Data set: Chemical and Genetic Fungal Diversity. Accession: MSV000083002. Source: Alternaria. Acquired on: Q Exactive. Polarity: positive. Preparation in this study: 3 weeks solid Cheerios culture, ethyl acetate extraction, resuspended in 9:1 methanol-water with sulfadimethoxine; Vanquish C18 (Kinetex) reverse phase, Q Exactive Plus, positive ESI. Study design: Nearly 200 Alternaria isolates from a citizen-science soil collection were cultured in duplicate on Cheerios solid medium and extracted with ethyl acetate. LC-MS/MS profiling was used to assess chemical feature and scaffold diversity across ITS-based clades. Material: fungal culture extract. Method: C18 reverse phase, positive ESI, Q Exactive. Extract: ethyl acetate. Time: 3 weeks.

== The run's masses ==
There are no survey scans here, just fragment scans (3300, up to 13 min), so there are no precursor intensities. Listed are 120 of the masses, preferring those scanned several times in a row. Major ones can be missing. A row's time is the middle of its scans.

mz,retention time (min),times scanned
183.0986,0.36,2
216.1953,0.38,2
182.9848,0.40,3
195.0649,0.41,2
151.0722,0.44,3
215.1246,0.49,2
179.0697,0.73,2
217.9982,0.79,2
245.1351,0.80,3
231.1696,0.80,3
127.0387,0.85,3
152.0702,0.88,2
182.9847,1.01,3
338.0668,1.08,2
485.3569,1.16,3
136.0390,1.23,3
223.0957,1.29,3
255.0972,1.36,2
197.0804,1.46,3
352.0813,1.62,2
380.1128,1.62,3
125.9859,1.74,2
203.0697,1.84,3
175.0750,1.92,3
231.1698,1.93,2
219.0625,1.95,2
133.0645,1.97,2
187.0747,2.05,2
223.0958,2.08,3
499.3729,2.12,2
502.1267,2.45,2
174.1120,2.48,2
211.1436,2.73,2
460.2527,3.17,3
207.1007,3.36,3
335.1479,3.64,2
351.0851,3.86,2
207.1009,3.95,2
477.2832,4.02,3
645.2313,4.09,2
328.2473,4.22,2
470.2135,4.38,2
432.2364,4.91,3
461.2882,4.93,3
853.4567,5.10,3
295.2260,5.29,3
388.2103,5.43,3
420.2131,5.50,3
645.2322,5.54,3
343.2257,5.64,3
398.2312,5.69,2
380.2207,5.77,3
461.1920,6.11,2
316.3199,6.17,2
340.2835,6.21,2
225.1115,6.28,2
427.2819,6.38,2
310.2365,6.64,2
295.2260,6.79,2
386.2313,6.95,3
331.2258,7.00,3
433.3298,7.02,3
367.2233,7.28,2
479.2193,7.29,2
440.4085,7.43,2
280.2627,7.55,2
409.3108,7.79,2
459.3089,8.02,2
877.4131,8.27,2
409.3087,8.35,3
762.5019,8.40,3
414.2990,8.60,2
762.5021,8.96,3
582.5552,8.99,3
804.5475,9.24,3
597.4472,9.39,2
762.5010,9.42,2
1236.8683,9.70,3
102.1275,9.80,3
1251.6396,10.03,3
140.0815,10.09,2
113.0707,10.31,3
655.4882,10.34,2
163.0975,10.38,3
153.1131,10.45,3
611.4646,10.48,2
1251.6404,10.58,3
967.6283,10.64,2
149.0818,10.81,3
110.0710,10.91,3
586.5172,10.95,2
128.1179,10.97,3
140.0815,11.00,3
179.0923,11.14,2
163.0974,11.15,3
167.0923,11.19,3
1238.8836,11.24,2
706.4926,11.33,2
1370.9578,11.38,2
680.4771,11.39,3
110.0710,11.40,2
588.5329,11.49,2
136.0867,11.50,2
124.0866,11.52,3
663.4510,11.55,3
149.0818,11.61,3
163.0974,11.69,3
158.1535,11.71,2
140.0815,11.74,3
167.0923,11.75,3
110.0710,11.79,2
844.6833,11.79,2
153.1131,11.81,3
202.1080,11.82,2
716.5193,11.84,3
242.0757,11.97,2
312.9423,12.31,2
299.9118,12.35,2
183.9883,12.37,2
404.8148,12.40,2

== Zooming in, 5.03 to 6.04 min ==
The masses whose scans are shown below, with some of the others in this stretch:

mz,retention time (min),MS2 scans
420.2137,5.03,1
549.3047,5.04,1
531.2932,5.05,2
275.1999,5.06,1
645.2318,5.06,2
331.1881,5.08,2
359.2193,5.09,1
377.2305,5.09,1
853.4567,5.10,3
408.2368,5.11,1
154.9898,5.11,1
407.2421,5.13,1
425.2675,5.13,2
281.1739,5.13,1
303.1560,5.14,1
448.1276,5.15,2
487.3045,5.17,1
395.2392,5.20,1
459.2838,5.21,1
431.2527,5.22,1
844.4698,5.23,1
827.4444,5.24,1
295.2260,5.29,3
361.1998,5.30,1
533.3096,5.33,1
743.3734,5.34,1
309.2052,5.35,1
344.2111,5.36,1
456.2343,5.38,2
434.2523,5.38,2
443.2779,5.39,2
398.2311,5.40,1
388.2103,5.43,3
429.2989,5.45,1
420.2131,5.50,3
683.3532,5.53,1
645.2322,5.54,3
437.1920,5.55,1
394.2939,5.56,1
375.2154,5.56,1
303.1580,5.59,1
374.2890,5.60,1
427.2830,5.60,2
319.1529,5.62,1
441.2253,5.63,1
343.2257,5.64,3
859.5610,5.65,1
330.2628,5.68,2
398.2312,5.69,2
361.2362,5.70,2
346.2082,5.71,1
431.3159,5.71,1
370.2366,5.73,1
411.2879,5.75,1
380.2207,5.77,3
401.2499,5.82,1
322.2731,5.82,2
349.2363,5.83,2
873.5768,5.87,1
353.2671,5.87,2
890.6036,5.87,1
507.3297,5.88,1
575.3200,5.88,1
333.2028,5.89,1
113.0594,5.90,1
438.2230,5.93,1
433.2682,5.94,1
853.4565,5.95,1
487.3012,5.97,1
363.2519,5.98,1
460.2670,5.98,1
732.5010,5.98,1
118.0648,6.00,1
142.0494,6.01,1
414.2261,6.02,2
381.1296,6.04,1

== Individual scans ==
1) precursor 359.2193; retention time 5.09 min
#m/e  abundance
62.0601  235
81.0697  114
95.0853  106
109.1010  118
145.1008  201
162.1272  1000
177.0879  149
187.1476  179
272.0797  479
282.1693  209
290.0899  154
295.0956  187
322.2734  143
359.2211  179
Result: Ion formula probably C22H31O4+. This scan alone may not settle the call. Some main peaks are unassigned, so the spectrum may be mixed.

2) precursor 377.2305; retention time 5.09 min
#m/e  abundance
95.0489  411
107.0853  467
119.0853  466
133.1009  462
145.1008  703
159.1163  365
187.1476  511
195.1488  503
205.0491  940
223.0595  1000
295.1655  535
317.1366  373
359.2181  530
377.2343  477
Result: C22H33O5+; most likely C22H32O5 as [M+H]+. No structure assigned. Estimated probability 0.73.
Peak assignments:
  95.0489: C6H7O+
  107.0853: C8H11+
  119.0853: C9H11+
  133.1009: C10H13+
  145.1008: C11H13+
  159.1163: C12H15+
  187.1476: C14H19+
  205.0491: C11H9O4+
  223.0595: C11H11O5+
  377.2343: precursor

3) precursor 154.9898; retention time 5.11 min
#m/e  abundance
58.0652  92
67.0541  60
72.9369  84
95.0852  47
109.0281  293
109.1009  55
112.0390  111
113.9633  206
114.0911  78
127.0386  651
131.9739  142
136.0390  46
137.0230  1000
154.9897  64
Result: Probably not a sample metabolite as such: iron adduct ion, FeC4H7N2O+. This scan alone may not settle the call. Estimated probability 0.91.

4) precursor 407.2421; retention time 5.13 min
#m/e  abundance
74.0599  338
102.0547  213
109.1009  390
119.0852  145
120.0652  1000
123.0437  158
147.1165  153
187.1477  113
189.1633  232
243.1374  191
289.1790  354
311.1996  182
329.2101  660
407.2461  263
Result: C23H35O6+; most likely C23H34O6 as [M+H]+. No structure assigned. Estimated probability 0.97.
Peak assignments:
  109.1009: C8H13+
  119.0852: C9H11+
  123.0437: C7H7O2+
  147.1165: C11H15+
  187.1477: C14H19+
  189.1633: C14H21+
  243.1374: C16H19O2+
  289.1790: C18H25O3+
  311.1996: C21H27O2+
  329.2101: C21H29O3+
  407.2461: precursor

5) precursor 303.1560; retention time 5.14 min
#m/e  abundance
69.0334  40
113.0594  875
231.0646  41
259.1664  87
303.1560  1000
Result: Likely CC1CCCC=CC2CC(O)CC2C(O)C=CC(=O)O1 (C16H24O4, [M+Na]+). Estimated probability 0.71.
Possible structures for C16H24O4 [M+Na]+ (probability):
  CC1CCCC=CC2CC(O)CC2C(O)C=CC(=O)O1 71%
  CC1CCC2C(C)C(=O)OC34CC23C1CCC(C)(O)O4 7%
  other 22%
Peak assignments:
  69.0334: C4H5O+
  113.0594: C6H9O2+
  259.1664: C15H24NaO2+
  303.1560: precursor

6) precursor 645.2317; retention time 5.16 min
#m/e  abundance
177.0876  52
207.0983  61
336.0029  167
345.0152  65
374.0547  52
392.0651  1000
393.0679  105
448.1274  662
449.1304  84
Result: Ion formula probably C33H39O13+. What was isolated is the M+2 isotope of that ion.

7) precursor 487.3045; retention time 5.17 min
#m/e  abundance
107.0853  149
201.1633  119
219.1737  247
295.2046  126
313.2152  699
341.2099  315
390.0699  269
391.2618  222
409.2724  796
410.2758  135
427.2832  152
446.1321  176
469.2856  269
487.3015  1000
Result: C29H43O6+; most likely C29H42O6 as [M+H]+. No structure assigned. This scan alone may not settle the call. Estimated probability 0.75.
Peak assignments:
  107.0853: C8H11+
  201.1633: C15H21+
  219.1737: C15H23O+
  295.2046: C21H27O+
  313.2152: C21H29O2+
  341.2099: C22H29O3+
  391.2618: C27H35O2+
  409.2724: C27H37O3+
  427.2832: C27H39O4+
  487.3015: precursor

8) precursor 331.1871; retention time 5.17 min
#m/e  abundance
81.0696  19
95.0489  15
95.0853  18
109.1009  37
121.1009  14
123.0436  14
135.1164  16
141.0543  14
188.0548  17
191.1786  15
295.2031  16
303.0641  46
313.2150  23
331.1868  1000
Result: Ion formula C18H28NaO4+; adduct and structure open. Another ion of the same compound would help confirm this. Estimated probability 0.96.
Peak assignments:
  81.0696: C6H9+
  95.0489: C6H7O+
  95.0853: C7H11+
  109.1009: C8H13+
  123.0436: C7H7O2+
  135.1164: C10H15+
  141.0543: C7H9O3+
  191.1786: C14H23+
  331.1868: precursor

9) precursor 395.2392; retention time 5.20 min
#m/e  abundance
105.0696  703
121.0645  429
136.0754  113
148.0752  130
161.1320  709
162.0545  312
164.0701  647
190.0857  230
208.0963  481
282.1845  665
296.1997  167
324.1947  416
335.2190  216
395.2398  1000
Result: Ion formula C20H36NaO6+; adduct and structure open. This scan alone may not settle the call.

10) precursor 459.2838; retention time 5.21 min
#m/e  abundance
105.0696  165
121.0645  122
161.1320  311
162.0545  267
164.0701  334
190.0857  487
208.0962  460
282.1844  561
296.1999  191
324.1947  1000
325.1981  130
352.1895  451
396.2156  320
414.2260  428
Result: Ion formula probably C26H39N2O5+. Estimated probability 0.77.
Peak assignments:
  105.0696: C8H9+
  121.0645: C8H9O+
  161.1320: C12H17+
  162.0545: C9H8NO2+
  164.0701: C9H10NO2+
  190.0857: C11H12NO2+
  208.0962: C11H14NO3+
  282.1844: C19H24NO+
  296.1999: C20H26NO+
  324.1947: C21H26NO2+
  396.2156: C24H30NO4+
  414.2260: C24H32NO5+

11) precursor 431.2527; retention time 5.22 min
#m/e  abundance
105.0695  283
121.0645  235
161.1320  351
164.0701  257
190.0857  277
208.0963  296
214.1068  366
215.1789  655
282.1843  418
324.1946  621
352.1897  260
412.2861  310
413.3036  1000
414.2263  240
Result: C24H35N2O5+; most likely C24H31NO5 as [M+NH4]+. No structure assigned. Estimated probability 0.80.
Peak assignments:
  105.0695: C8H9+
  121.0645: C8H9O+
  161.1320: C12H17+
  164.0701: C9H10NO2+
  190.0857: C11H12NO2+
  208.0963: C11H14NO3+
  214.1068: C10H16NO4+
  215.1789: C16H23+
  282.1843: C19H24NO+
  324.1946: C21H26NO2+
  352.1897: C22H26NO3+
  414.2263: C24H32NO5+

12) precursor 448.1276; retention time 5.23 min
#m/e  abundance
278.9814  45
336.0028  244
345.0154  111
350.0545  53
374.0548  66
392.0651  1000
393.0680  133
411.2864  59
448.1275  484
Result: Likely metal adduct ion. Estimated probability 0.50.

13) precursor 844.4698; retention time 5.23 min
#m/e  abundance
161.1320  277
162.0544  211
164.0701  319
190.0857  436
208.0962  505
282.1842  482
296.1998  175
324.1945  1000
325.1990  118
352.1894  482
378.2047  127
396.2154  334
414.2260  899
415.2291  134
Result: Ion formula probably C48H66N3O10+. Another ion of the same compound would help confirm this. Estimated probability 0.63.
Peak assignments:
  161.1320: C12H17+
  162.0544: C9H8NO2+
  164.0701: C9H10NO2+
  190.0857: C11H12NO2+
  208.0962: C11H14NO3+
  282.1842: C19H24NO+
  296.1998: C20H26NO+
  324.1945: C21H26NO2+
  352.1894: C22H26NO3+
  378.2047: C24H28NO3+
  396.2154: C24H30NO4+
  414.2260: C24H32NO5+

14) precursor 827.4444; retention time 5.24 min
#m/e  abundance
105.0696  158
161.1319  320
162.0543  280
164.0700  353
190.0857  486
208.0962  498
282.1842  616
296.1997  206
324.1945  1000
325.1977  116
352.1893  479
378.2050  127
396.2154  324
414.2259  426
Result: Comes out with scan 11, and the two masses fit one molecule, C24H31NO5, as [M+NH4]+ there and [2M+H]+ here. So this ion is probably C48H63N2O10+.
Peak assignments:
  105.0696: C8H9+
  161.1319: C12H17+
  162.0543: C9H8NO2+
  164.0700: C9H10NO2+
  190.0857: C11H12NO2+
  208.0962: C11H14NO3+
  282.1842: C19H24NO+
  296.1997: C20H26NO+
  324.1945: C21H26NO2+
  352.1893: C22H26NO3+
  378.2050: C24H28NO3+
  396.2154: C24H30NO4+
  414.2259: C24H32NO5+

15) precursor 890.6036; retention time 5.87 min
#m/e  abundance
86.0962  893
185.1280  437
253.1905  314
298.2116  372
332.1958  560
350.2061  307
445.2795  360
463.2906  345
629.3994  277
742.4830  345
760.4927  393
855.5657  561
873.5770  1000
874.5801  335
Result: Mass differences fit NH3 to 873.5770, H2O + NH3 to 855.5657. Low-mass fragments fit 86.0962 C5H12N+. Possible markers: 86.0962 (leucine or isoleucine immonium).

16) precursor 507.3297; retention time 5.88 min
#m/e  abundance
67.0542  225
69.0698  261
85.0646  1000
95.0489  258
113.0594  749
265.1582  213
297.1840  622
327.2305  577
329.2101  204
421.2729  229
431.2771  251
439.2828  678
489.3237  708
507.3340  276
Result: C29H47O7+; most likely C29H46O7 as [M+H]+. No structure assigned. Estimated probability 0.86.
Peak assignments:
  67.0542: C5H7+
  69.0698: C5H9+
  85.0646: C5H9O+
  95.0489: C6H7O+
  113.0594: C6H9O2+
  265.1582: C19H21O+
  327.2305: C22H31O2+
  329.2101: C21H29O3+
  421.2729: C28H37O3+
  431.2771: C26H39O5+
  439.2828: C28H39O4+
  507.3340: precursor

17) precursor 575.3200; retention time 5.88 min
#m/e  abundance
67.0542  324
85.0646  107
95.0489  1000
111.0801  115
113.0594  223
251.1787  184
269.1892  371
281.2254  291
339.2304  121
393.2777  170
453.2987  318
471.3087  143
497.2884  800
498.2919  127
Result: C32H47O9+; most likely C32H46O9 as [M+H]+. No structure assigned. Estimated probability 0.77.
Peak assignments:
  67.0542: C5H7+
  85.0646: C5H9O+
  95.0489: C6H7O+
  111.0801: C7H11O+
  113.0594: C6H9O2+
  251.1787: C19H23+
  269.1892: C19H25O+
  281.2254: C21H29+
  339.2304: C23H31O2+
  393.2777: C27H37O2+
  453.2987: C29H41O4+
  471.3087: C29H43O5+
  497.2884: C30H41O6+

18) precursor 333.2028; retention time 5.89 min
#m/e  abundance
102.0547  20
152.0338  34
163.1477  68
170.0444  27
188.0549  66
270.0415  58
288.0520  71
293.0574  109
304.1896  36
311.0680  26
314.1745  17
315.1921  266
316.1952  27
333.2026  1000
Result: Ion formula probably C18H30NaO4+. This scan alone may not settle the call.

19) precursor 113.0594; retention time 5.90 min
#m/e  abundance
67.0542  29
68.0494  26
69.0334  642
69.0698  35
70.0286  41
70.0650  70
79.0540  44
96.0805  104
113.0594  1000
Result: Low-mass fragments fit 79.0540 C6H7+, 70.0286 C3H4NO+, 69.0698 C5H9+, 69.0334 C4H5O+.

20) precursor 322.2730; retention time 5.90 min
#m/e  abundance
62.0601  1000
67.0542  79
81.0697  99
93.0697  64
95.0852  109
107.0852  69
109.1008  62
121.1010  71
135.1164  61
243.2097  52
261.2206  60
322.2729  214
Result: Tentatively the lipid NAE 18:3 (C20H35NO2, [M+H]+). Estimated probability 0.97.
Peak assignments:
  62.0601: C2H8NO+
  67.0542: C5H7+
  81.0697: C6H9+
  93.0697: C7H9+
  95.0852: C7H11+
  107.0852: C8H11+
  109.1008: C8H13+
  135.1164: C10H15+
  243.2097: C18H27+
  261.2206: C18H29O+
  322.2729: precursor

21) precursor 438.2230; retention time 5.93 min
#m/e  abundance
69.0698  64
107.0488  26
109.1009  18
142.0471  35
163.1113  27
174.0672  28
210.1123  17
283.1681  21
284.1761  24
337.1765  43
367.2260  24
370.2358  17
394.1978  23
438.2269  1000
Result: Low-mass fragments fit 163.1113 C11H15O+, 109.1009 C8H13+, 107.0488 C7H7O+, 69.0698 C5H9+.

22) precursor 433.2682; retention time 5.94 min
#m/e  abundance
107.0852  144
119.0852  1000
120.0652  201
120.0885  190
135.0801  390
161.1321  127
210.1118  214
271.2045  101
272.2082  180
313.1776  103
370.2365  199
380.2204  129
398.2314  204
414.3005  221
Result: Mass differences fit H2O + NH3 to 398.2314. Tentative formulas, best first: C24H37N2O5+, score 0.66. Under C24H37N2O5+: fragment formulas: 398.2314 C24H32NO4+, 380.2204 C24H30NO3+, 370.2365 C23H32NO3+, 271.2045 C19H27O+, 210.1118 C11H16NO3+, 161.1321 C12H17+, 135.0801 C9H11O+, 120.0652 C4H10NO3+, 119.0852 C9H11+, 107.0852 C8H11+.

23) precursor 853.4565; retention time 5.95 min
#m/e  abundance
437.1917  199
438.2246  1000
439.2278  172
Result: Ion formula probably C48H66N2NaO10+. Another ion of the same compound would help confirm this. Estimated probability 0.68.
Peak assignments:
  438.2246: C24H33NNaO5+

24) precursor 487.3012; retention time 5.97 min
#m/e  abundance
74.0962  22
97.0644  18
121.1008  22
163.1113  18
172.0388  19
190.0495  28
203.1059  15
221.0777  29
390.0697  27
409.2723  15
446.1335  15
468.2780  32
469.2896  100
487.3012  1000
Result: C27H44NaO6+; most likely C27H44O6 as [M+Na]+. No structure assigned. Estimated probability 0.97.
Possible structures for C27H44O6 [M+Na]+ (probability):
  Ecdysone, CC(C(O)CCC(C)(C)O)C1CCC2(O)C3=CC(=O)C4CC(O)C(O)CC4(C)C3CCC12C 14%
  CC(C)(O)CCC(O)C(C)(O)C1CCC2C3=CC(=O)C4CC(O)C(O)CC4(C)C3CCC21C 8%
  other 78%
Peak assignments:
  97.0644: C6H9O+
  163.1113: C11H15O+
  203.1059: C13H15O2+
  221.0777: C10H14NaO4+
  409.2723: C27H37O3+
  469.2896: C27H42NaO5+
  487.3012: precursor

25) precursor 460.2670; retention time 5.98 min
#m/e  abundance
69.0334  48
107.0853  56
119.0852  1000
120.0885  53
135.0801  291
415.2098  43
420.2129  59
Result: Ion formula probably C26H38NO6+. This scan alone may not settle the call. Estimated probability 0.71.
Peak assignments:
  69.0334: C4H5O+
  107.0853: C8H11+
  119.0852: C9H11+
  135.0801: C9H11O+
  415.2098: C24H31O6+

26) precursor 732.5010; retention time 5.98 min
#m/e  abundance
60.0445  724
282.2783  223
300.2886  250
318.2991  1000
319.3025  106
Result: Low-mass fragments fit 60.0445 C2H6NO+. Tentative formulas, best first: C42H70NO9+, score 0.36.

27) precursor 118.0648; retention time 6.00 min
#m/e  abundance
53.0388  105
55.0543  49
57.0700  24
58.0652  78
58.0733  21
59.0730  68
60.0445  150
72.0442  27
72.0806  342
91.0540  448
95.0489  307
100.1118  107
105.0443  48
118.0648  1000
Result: Ion formula probably C8H8N+.

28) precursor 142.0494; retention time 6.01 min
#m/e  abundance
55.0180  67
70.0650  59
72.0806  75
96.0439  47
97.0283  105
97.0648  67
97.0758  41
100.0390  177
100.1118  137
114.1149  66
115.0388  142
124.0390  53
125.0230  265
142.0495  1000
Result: Ion formula C6H8NO3+; adduct and structure open. This scan alone may not settle the call. Estimated probability 0.97.
Peak assignments:
  55.0180: C3H3O+
  70.0650: C4H8N+
  96.0439: C5H6NO+
  97.0283: C5H5O2+
  100.0390: C4H6NO2+
  115.0388: C5H7O3+
  124.0390: C6H6NO2+
  125.0230: C6H5O3+
  142.0495: precursor

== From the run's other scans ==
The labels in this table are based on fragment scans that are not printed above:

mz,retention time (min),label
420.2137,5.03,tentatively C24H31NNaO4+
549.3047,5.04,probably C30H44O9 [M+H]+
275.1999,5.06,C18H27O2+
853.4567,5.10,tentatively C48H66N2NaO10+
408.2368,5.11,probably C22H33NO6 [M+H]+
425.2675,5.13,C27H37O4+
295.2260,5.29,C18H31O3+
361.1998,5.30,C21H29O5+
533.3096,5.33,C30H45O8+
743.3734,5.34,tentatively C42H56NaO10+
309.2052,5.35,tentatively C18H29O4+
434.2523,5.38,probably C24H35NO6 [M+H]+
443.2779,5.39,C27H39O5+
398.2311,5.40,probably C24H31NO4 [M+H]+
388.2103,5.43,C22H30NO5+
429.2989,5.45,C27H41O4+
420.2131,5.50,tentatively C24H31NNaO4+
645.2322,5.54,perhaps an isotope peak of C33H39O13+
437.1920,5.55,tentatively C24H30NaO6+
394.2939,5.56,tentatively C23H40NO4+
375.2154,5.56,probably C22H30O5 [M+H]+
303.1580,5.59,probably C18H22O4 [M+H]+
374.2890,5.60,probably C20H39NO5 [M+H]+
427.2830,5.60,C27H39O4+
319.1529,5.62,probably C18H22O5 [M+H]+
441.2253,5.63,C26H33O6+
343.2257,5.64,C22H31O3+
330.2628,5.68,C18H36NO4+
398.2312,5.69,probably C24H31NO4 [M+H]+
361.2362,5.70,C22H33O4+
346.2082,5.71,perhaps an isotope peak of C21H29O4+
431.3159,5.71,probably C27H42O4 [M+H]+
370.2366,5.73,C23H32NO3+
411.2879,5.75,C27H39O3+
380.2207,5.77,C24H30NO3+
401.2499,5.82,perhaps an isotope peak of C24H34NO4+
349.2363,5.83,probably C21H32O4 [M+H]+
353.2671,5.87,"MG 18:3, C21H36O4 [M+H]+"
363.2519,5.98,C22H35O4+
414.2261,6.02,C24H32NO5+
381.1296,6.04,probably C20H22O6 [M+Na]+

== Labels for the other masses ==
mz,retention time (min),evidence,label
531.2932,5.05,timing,probably [M+H-H2O]+ of the molecule that gives 549.3047 (C30H44O9)
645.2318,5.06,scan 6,perhaps an isotope peak of C33H39O13+
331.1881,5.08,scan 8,probably C18H28NaO4+
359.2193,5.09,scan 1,tentatively C22H31O4+ (the spectrum may be mixed)
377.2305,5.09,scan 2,probably C22H32O5 [M+H]+
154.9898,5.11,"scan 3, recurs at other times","probably an iron adduct ion (perhaps background, or a peak's tail)"
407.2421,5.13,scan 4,probably C23H34O6 [M+H]+
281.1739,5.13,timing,probably [M+H]+ of the molecule that gives 303.1560 (likely CC1CCCC=CC2CC(O)CC2C(O)C=CC(=O)O1)
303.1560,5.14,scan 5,"likely CC1CCCC=CC2CC(O)CC2C(O)C=CC(=O)O1, C16H24O4 [M+Na]+"
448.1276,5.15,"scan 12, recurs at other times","probably a metal adduct ion (perhaps background, or a peak's tail)"
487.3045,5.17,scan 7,probably C29H42O6 [M+H]+
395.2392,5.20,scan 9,probably C20H36NaO6+
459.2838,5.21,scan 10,tentatively C26H39N2O5+
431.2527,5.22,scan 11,probably C24H31NO5 [M+NH4]+
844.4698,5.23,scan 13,tentatively C48H66N3O10+
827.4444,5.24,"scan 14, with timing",probably [2M+H]+ of the molecule that gives 431.2527 (C24H31NO5)
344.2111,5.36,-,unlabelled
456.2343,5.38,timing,probably [M+Na]+ of the molecule that gives 434.2523 (C24H35NO6)
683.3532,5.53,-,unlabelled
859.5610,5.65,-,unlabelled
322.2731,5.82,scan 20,"tentatively NAE 18:3, C20H35NO2 [M+H]+"
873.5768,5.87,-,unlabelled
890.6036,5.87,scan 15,unlabelled
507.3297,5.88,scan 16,probably C29H46O7 [M+H]+
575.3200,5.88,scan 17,probably C32H46O9 [M+H]+
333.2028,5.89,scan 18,tentatively C18H30NaO4+
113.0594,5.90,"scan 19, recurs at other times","unlabelled (perhaps background, or a peak's tail)"
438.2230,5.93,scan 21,unlabelled
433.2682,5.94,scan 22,unlabelled
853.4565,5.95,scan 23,tentatively C48H66N2NaO10+
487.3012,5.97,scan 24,probably C27H44O6 [M+Na]+
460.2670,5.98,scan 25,tentatively C26H38NO6+
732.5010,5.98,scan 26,unlabelled
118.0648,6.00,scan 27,tentatively C8H8N+
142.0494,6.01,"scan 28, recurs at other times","probably C6H8NO3+ (perhaps background, or a peak's tail)"

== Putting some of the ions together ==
- At 5.04 min, 2 masses probably come from one molecule, C30H44O9: 549.3047 [M+H]+ and 531.2932 [M+H-H2O]+.
- At 5.14 min, 2 masses probably come from one molecule, likely CC1CCCC=CC2CC(O)CC2C(O)C=CC(=O)O1 (C16H24O4): 303.1560 [M+Na]+ and 281.1739 [M+H]+.
- At 5.22 min, 2 masses probably come from one molecule, C24H31NO5: 431.2527 [M+NH4]+ and 827.4444 [2M+H]+.
- At 5.38 min, 2 masses probably come from one molecule, C24H35NO6: 434.2523 [M+H]+ and 456.2343 [M+Na]+.